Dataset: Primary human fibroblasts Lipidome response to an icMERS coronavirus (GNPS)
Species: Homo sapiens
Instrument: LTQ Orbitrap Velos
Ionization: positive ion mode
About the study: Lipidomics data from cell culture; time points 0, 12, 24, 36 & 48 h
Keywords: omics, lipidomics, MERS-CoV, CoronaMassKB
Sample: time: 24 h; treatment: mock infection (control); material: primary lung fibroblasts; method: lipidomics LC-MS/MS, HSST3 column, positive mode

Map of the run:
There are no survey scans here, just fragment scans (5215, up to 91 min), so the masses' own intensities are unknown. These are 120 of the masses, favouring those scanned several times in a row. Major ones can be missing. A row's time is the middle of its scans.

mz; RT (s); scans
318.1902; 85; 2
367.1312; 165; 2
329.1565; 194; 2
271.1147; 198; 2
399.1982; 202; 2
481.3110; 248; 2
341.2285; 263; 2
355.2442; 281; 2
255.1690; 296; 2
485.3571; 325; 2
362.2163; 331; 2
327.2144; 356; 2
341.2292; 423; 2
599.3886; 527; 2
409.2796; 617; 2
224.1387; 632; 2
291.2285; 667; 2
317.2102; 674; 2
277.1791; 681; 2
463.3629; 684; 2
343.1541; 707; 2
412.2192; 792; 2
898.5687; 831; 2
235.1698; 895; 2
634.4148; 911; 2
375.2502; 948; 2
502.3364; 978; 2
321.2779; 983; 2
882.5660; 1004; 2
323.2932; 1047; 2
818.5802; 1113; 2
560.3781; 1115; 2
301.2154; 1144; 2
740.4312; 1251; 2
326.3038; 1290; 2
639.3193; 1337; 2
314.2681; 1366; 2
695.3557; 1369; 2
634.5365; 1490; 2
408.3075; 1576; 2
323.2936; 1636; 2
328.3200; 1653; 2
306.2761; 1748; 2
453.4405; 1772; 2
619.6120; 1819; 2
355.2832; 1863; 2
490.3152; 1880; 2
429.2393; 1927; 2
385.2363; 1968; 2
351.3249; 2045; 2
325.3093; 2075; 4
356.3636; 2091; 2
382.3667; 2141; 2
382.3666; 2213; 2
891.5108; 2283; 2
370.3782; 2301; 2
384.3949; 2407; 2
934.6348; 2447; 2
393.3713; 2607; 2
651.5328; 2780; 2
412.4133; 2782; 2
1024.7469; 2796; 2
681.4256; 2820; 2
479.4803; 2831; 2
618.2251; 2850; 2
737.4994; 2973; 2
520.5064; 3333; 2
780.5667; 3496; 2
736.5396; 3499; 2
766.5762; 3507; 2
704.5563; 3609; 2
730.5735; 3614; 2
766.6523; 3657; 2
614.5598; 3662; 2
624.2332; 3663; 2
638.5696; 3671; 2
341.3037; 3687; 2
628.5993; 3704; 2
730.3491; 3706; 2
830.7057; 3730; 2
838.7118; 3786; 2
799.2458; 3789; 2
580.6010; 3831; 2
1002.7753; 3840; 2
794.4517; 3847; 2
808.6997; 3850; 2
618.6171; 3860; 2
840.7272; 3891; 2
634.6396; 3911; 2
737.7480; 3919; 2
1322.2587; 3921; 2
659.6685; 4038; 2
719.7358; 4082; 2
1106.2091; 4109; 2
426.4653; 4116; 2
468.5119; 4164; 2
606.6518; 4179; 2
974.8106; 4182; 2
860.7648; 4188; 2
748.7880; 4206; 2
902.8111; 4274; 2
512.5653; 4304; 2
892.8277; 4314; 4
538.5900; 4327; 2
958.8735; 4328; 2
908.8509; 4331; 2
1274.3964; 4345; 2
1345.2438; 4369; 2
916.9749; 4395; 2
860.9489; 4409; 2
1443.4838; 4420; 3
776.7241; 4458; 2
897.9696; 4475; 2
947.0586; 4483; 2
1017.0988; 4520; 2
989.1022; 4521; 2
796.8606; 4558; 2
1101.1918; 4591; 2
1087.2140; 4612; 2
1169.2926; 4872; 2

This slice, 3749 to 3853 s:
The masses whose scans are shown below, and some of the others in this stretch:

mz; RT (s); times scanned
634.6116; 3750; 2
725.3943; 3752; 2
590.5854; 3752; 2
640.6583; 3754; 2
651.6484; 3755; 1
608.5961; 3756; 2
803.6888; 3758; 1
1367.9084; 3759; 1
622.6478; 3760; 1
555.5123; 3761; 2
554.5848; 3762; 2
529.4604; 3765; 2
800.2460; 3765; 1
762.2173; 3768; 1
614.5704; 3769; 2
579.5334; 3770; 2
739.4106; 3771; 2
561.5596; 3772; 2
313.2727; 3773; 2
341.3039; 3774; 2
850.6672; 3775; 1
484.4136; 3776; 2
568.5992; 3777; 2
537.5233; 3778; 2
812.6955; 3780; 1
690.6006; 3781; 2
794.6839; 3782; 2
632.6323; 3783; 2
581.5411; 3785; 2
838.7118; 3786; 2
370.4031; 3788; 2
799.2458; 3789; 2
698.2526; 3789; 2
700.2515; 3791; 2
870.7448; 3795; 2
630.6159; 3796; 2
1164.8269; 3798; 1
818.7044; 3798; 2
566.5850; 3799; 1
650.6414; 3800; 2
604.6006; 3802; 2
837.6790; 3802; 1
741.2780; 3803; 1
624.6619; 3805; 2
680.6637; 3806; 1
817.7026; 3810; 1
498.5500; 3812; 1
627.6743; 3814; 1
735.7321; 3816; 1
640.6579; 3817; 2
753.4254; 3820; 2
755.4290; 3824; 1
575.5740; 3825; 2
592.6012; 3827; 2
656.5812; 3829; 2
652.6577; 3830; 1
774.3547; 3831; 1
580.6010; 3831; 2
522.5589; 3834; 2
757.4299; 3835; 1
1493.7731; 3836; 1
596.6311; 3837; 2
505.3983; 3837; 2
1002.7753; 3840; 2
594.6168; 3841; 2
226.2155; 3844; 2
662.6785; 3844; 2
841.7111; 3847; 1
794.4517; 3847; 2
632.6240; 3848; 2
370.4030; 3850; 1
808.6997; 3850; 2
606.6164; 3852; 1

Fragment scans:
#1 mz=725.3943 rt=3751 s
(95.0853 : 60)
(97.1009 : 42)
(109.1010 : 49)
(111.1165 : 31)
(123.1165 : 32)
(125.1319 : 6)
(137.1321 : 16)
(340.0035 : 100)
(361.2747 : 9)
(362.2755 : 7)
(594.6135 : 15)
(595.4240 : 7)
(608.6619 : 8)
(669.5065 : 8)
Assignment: Small ions: 137.1321 C10H17+, 125.1319 C9H17+, 123.1165 C9H15+, 111.1165 C8H15+, 109.1010 C8H13+, 97.1009 C7H13+, 95.0853 C7H11+.

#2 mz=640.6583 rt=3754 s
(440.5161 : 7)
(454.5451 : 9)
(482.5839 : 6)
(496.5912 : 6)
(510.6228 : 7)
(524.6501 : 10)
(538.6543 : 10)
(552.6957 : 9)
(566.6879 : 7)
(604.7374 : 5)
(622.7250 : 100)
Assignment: Reads as inorganic or metal-containing ion.

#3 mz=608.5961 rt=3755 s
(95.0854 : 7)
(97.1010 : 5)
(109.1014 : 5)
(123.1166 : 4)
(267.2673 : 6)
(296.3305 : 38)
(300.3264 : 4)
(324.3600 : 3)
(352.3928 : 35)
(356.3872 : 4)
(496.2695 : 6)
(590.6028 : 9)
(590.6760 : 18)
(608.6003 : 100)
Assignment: Probably Cer 39:1;O2, C39H77NO3, as [M+H]+.
Peak assignments: m/z 95.0854 C7H11+ | m/z 97.1010 C7H13+ | m/z 109.1014 C8H13+ | m/z 123.1166 C9H15+ | m/z 267.2673 C18H35O+ | m/z 296.3305 C20H42N+ | m/z 300.3264 C19H42NO+ | m/z 324.3600 C22H46N+ | m/z 352.3928 C24H50N+ | m/z 356.3872 C23H50NO+ | m/z 608.6003 precursor

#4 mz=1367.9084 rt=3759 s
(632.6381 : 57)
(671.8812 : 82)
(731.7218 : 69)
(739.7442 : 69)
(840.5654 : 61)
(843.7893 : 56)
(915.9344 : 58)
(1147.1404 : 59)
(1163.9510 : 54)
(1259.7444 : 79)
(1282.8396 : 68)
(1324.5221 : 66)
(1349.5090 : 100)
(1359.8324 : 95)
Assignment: Tentative composition C70H131N2O23+. Some main peaks are unassigned, so the spectrum may be mixed.

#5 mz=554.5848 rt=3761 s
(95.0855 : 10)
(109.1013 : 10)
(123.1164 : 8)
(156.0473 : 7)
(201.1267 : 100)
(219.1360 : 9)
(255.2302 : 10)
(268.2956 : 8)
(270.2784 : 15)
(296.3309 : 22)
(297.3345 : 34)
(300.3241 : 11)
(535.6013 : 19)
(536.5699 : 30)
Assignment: Small ions: 123.1164 C9H15+, 109.1013 C8H13+, 95.0855 C7H11+.

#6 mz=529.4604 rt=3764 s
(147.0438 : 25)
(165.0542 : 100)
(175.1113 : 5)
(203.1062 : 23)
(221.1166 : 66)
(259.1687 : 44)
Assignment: Likely formula C35H60O3 ([M+H]+, ion C35H61O3+). Class: Fatty Acyls.
Peak assignments: m/z 147.0438 C9H7O2+ | m/z 165.0542 C9H9O3+ | m/z 175.1113 C12H15O+ | m/z 203.1062 C13H15O2+ | m/z 221.1166 C13H17O3+ | m/z 259.1687 C17H23O2+
Structure candidates for C35H60O3 [M+H]+, most likely first: 53% CCCCCCCCCCCCCCCCCCOC(=O)C=Cc1cc(C(C)(C)C)c(O)c(C(C)(C)C)c1 | 47% not listed

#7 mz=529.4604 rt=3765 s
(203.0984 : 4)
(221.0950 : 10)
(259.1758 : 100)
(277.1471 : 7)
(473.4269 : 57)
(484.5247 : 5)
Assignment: The ion is C35H61O3+. A better scan would help confirm this. Some main peaks are unassigned, so the spectrum may be mixed.

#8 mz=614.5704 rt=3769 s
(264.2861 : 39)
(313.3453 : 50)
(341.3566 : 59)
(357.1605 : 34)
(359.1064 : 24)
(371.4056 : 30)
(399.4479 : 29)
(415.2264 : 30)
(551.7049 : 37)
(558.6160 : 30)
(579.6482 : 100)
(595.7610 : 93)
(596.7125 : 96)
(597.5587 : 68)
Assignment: Tentative composition C37H76NO5+. Some main peaks are unassigned, so the spectrum may be mixed.

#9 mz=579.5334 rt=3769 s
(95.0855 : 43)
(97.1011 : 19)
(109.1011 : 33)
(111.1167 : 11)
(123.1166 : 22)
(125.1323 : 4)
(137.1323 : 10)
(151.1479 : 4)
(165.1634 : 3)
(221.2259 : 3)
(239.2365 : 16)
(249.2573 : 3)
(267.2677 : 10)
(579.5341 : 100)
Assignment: Tentative composition C37H71O4+.
Peak assignments: m/z 95.0855 C7H11+ | m/z 97.1011 C7H13+ | m/z 109.1011 C8H13+ | m/z 111.1167 C8H15+ | m/z 123.1166 C9H15+ | m/z 125.1323 C9H17+ | m/z 137.1323 C10H17+ | m/z 151.1479 C11H19+ | m/z 165.1634 C12H21+ | m/z 221.2259 C16H29+ | m/z 239.2365 C16H31O+ | m/z 249.2573 C18H33+ | m/z 267.2677 C18H35O+ | m/z 579.5341 precursor

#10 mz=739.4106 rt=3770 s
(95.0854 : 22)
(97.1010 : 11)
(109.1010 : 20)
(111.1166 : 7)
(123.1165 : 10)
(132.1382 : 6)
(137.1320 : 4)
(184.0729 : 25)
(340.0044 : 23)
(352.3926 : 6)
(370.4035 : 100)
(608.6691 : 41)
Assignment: Small ions: 132.1382 C7H18NO+, 123.1165 C9H15+, 111.1166 C8H15+, 109.1010 C8H13+, 97.1010 C7H13+, 95.0854 C7H11+.

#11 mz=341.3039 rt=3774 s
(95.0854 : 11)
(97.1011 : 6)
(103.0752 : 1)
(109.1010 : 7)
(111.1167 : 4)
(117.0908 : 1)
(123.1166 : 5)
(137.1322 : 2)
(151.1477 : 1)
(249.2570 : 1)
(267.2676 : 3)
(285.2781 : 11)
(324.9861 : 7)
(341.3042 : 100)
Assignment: The ion is C21H41O3+. Class: Glycerolipids.
Peak assignments: m/z 95.0854 C7H11+ | m/z 97.1011 C7H13+ | m/z 103.0752 C5H11O2+ | m/z 109.1010 C8H13+ | m/z 111.1167 C8H15+ | m/z 117.0908 C6H13O2+ | m/z 123.1166 C9H15+ | m/z 137.1322 C10H17+ | m/z 151.1477 C11H19+ | m/z 249.2570 C18H33+ (loss of C3H8O3) | m/z 267.2676 C18H35O+ (loss of C3H6O2) | m/z 285.2781 C18H37O2+ (loss of C3H4O) | m/z 341.3042 precursor

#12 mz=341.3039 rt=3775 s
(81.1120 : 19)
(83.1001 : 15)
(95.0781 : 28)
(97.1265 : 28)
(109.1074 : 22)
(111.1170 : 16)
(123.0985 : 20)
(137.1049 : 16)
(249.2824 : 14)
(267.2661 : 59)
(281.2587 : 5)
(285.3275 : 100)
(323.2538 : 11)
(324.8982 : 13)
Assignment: Tentative composition C21H41O3+. Some main peaks are unassigned, so the spectrum may be mixed.

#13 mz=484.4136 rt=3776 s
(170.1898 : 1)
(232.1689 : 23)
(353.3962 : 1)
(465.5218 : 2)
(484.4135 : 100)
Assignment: Formula candidates: C32H54NO2+, score 0.70. Top candidate: [M+H]+ of C32H53NO2. Under C32H54NO2+: assigned product ions: 232.1689 C15H22NO+, 170.1898 C11H24N+.

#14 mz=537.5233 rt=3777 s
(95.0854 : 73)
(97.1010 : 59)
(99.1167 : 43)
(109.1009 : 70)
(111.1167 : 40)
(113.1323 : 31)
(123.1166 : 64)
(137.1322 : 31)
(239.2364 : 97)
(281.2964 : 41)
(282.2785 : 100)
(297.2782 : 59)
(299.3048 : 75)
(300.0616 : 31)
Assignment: Small ions: 137.1322 C10H17+, 123.1166 C9H15+, 113.1323 C8H17+, 111.1167 C8H15+, 109.1009 C8H13+, 99.1167 C7H15+, 97.1010 C7H13+, 95.0854 C7H11+.

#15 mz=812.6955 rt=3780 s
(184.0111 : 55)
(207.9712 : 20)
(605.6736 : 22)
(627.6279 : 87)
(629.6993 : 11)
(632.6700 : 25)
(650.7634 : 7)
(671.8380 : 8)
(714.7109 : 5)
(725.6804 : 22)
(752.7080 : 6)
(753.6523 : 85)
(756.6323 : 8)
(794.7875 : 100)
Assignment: The ion is C48H94NO8+. A better scan would help confirm this.

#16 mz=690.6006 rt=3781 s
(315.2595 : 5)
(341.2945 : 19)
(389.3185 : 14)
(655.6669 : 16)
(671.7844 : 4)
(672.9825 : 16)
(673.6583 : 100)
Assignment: Tentative composition C43H80NO5+. Some main peaks are unassigned, so the spectrum may be mixed.

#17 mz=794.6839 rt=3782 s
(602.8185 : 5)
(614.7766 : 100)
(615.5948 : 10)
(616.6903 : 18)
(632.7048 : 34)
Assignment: The ion is C48H92NO7+. A better scan would help confirm this. Some main peaks are unassigned, so the spectrum may be mixed.

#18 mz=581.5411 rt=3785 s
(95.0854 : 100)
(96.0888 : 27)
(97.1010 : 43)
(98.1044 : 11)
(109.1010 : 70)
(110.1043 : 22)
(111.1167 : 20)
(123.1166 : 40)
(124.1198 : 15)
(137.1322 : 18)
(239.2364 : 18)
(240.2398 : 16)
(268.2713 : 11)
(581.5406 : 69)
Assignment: Small ions: 137.1322 C10H17+, 123.1166 C9H15+, 111.1167 C8H15+, 109.1010 C8H13+, 97.1010 C7H13+, 95.0854 C7H11+. Formula candidates: C39H69N2O+, score 0.08.

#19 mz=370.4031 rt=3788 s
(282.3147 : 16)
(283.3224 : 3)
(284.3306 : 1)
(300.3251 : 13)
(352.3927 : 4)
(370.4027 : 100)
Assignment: Likely formula C24H51NO ([M+H]+, ion C24H52NO+).
Peak assignments: m/z 282.3147 C19H40N+ (loss of C5H12O) | m/z 284.3306 C19H42N+ (loss of C5H10O) | m/z 300.3251 C19H42NO+ (loss of C5H10) | m/z 352.3927 C24H50N+ (loss of H2O) | m/z 370.4027 precursor

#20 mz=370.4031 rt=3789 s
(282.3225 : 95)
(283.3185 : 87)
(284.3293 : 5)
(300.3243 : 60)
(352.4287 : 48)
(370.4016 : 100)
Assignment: The ion is C24H52NO+. A better scan would help confirm this. Some main peaks are unassigned, so the spectrum may be mixed.

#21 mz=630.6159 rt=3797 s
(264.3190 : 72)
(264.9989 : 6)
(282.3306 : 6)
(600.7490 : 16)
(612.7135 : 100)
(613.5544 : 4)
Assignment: The ion is C42H80NO2+. A better scan would help confirm this. Some main peaks are unassigned, so the spectrum may be mixed.

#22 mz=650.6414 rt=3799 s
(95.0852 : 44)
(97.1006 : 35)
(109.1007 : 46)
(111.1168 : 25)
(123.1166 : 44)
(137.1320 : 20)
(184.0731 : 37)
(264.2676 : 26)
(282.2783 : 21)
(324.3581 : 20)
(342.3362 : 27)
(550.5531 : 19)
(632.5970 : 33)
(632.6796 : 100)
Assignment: Small ions: 137.1320 C10H17+, 123.1166 C9H15+, 111.1168 C8H15+, 109.1007 C8H13+, 97.1006 C7H13+, 95.0852 C7H11+.

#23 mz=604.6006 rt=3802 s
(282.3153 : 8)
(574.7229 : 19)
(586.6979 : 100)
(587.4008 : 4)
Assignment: The ion is C40H78NO2+. A better scan would help confirm this. Some main peaks are unassigned, so the spectrum may be mixed.

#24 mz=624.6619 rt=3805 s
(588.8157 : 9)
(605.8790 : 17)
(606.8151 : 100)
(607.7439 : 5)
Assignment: Reads as inorganic or metal-containing ion.

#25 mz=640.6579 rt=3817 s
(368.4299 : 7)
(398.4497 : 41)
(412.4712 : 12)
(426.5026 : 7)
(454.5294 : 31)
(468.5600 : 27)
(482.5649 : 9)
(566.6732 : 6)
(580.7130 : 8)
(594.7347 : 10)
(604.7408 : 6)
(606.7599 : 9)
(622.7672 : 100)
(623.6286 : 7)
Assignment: Reads as inorganic or metal-containing ion.

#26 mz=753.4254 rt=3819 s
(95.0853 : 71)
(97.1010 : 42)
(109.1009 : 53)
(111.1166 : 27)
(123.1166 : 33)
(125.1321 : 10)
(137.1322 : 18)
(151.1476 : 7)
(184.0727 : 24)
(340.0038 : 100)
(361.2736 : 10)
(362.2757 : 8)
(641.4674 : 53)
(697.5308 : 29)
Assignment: Small ions: 151.1476 C11H19+, 137.1322 C10H17+, 125.1321 C9H17+, 123.1166 C9H15+, 111.1166 C8H15+, 109.1009 C8H13+, 97.1010 C7H13+, 95.0853 C7H11+.

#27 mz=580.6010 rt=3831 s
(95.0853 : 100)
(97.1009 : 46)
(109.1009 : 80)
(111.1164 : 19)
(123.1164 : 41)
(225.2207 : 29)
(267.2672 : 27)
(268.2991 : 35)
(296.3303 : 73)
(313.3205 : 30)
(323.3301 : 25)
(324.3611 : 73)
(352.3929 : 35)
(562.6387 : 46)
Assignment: Tentative composition C38H78NO2+. A better scan would help confirm this.
Peak assignments: m/z 95.0853 C7H11+ | m/z 97.1009 C7H13+ | m/z 109.1009 C8H13+ | m/z 111.1164 C8H15+ | m/z 123.1164 C9H15+ | m/z 225.2207 C15H29O+ | m/z 267.2672 C18H35O+ | m/z 268.2991 C18H38N+ | m/z 296.3303 C20H42N+ | m/z 323.3301 C22H43O+ | m/z 324.3611 C22H46N+ | m/z 352.3929 C24H50N+

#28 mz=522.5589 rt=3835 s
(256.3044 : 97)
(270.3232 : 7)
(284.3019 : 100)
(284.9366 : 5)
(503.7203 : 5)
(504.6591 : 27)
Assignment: Tentative composition C35H72NO+. A better scan would help confirm this.

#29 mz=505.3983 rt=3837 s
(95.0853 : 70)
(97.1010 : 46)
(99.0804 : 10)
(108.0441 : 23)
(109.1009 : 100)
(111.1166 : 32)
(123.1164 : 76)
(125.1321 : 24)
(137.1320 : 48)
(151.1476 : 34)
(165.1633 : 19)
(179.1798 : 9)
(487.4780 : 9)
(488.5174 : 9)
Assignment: Formula candidates: C30H53N2O4+, score 0.74. Top candidate: [M+H]+ of C30H52N2O4. Under C30H53N2O4+: fragment formulas: 179.1798 C13H23+, 165.1633 C12H21+, 151.1476 C11H19+, 137.1320 C10H17+, 125.1321 C9H17+, 123.1164 C9H15+, 111.1166 C8H15+, 109.1009 C8H13+, 108.0441 C6H6NO+, 99.0804 C6H11O+, 97.1010 C7H13+, 95.0853 C7H11+.

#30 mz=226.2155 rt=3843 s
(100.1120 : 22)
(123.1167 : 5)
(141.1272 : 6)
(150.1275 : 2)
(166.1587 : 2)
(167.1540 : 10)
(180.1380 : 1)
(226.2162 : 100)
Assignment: Tentative composition C14H28NO+. A better scan would help confirm this.
Peak assignments: m/z 100.1120 C6H14N+ | m/z 123.1167 C9H15+ | m/z 141.1272 C9H17O+ (loss of C5H11N) | m/z 166.1587 C11H20N+ (loss of C3H8O) | m/z 226.2162 precursor

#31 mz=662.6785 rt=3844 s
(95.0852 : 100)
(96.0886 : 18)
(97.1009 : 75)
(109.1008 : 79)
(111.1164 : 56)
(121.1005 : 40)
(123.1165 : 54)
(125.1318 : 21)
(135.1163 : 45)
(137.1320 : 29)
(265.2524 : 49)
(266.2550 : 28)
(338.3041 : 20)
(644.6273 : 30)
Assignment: Tentative composition C44H88NO2+.
Peak assignments: m/z 95.0852 C7H11+ | m/z 97.1009 C7H13+ | m/z 109.1008 C8H13+ | m/z 111.1164 C8H15+ | m/z 121.1005 C9H13+ | m/z 123.1165 C9H15+ | m/z 125.1318 C9H17+ | m/z 135.1163 C10H15+ | m/z 137.1320 C10H17+ | m/z 265.2524 C18H33O+ | m/z 338.3041 C21H40NO2+

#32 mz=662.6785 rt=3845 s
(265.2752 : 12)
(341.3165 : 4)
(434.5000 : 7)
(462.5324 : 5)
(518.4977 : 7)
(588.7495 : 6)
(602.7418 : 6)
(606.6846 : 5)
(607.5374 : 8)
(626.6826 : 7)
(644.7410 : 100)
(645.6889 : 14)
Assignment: Tentative composition C44H88NO2+. A better scan would help confirm this.

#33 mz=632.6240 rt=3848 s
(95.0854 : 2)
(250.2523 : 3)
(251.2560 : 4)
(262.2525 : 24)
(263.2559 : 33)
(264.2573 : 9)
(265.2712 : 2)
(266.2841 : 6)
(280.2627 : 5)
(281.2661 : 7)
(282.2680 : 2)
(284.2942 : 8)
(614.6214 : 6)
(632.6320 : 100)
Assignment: Tentative composition C42H80NO2+. The selected precursor is its M+2 isotope peak.

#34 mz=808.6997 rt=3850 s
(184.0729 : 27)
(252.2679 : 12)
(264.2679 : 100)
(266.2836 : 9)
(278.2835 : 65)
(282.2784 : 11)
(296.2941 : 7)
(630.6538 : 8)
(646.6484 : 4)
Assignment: Likely formula C49H95NO8 ([M+H-H2O]+, ion C49H94NO7+).
Peak assignments: m/z 252.2679 C17H34N+ | m/z 264.2679 C18H34N+ | m/z 266.2836 C18H36N+ | m/z 278.2835 C19H36N+ | m/z 282.2784 C18H36NO+ | m/z 296.2941 C19H38NO+ | m/z 630.6538 C43H84NO+ | m/z 646.6484 C43H84NO2+

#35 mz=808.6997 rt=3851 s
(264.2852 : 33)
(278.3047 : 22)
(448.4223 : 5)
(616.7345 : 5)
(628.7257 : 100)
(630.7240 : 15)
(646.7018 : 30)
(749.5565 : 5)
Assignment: The ion is C49H94NO7+. A better scan would help confirm this. Some main peaks are unassigned, so the spectrum may be mixed.

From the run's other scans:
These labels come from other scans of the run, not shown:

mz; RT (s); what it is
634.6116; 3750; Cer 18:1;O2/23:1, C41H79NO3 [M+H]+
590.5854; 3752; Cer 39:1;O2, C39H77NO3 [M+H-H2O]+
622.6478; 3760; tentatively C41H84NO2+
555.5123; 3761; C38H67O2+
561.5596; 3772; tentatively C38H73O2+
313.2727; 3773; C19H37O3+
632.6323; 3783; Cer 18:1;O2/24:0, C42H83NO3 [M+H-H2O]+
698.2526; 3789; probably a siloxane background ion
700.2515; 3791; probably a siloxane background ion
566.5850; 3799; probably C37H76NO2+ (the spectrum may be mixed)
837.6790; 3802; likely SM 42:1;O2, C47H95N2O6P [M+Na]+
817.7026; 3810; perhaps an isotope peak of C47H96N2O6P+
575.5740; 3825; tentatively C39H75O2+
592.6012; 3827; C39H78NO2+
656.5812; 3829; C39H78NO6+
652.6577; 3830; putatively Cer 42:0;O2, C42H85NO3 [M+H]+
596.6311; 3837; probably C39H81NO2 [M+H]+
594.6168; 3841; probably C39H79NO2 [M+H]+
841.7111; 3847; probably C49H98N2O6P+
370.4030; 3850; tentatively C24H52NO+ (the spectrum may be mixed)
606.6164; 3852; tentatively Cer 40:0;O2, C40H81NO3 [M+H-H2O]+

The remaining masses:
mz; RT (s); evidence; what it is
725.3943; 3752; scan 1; no label
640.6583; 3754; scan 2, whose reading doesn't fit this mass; no label
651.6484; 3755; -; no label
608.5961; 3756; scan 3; likely Cer 39:1;O2, C39H77NO3 [M+H]+
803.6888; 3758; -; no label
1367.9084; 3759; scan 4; tentatively C70H131N2O23+ (the spectrum may be mixed)
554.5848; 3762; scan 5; no label
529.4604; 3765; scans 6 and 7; probably C35H60O3 [M+H]+
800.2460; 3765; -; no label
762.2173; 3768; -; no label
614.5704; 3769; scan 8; tentatively C37H76NO5+ (the spectrum may be mixed)
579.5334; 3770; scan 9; tentatively C37H71O4+
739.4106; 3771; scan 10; no label
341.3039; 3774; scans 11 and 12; C21H41O3+
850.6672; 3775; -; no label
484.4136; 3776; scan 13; no label
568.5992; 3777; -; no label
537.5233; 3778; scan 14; no label
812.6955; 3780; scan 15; probably C48H94NO8+
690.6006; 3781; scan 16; tentatively C43H80NO5+ (the spectrum may be mixed)
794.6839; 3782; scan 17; probably C48H92NO7+ (the spectrum may be mixed)
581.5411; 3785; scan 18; no label
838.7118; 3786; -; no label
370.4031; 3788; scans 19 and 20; probably C24H51NO [M+H]+
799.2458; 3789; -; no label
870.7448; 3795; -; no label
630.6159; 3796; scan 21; probably C42H80NO2+ (the spectrum may be mixed)
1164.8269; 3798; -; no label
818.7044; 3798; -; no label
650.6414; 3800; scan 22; no label
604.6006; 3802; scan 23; probably C40H78NO2+ (the spectrum may be mixed)
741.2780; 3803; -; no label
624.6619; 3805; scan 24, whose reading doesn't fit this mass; no label
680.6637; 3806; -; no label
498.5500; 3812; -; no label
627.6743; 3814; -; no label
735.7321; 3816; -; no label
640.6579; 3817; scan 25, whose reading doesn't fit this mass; no label
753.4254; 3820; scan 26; no label
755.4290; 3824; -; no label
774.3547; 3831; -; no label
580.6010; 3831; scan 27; tentatively C38H78NO2+
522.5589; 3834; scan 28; tentatively C35H72NO+
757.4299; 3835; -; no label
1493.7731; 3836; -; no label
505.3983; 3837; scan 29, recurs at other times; no label (perhaps background, or a peak's tail)
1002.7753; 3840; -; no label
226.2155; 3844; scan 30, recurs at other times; tentatively C14H28NO+ (perhaps background, or a peak's tail)
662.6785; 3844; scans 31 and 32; tentatively C44H88NO2+
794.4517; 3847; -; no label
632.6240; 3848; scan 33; perhaps an isotope peak of C42H80NO2+
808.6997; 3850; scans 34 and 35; probably C49H95NO8 [M+H-H2O]+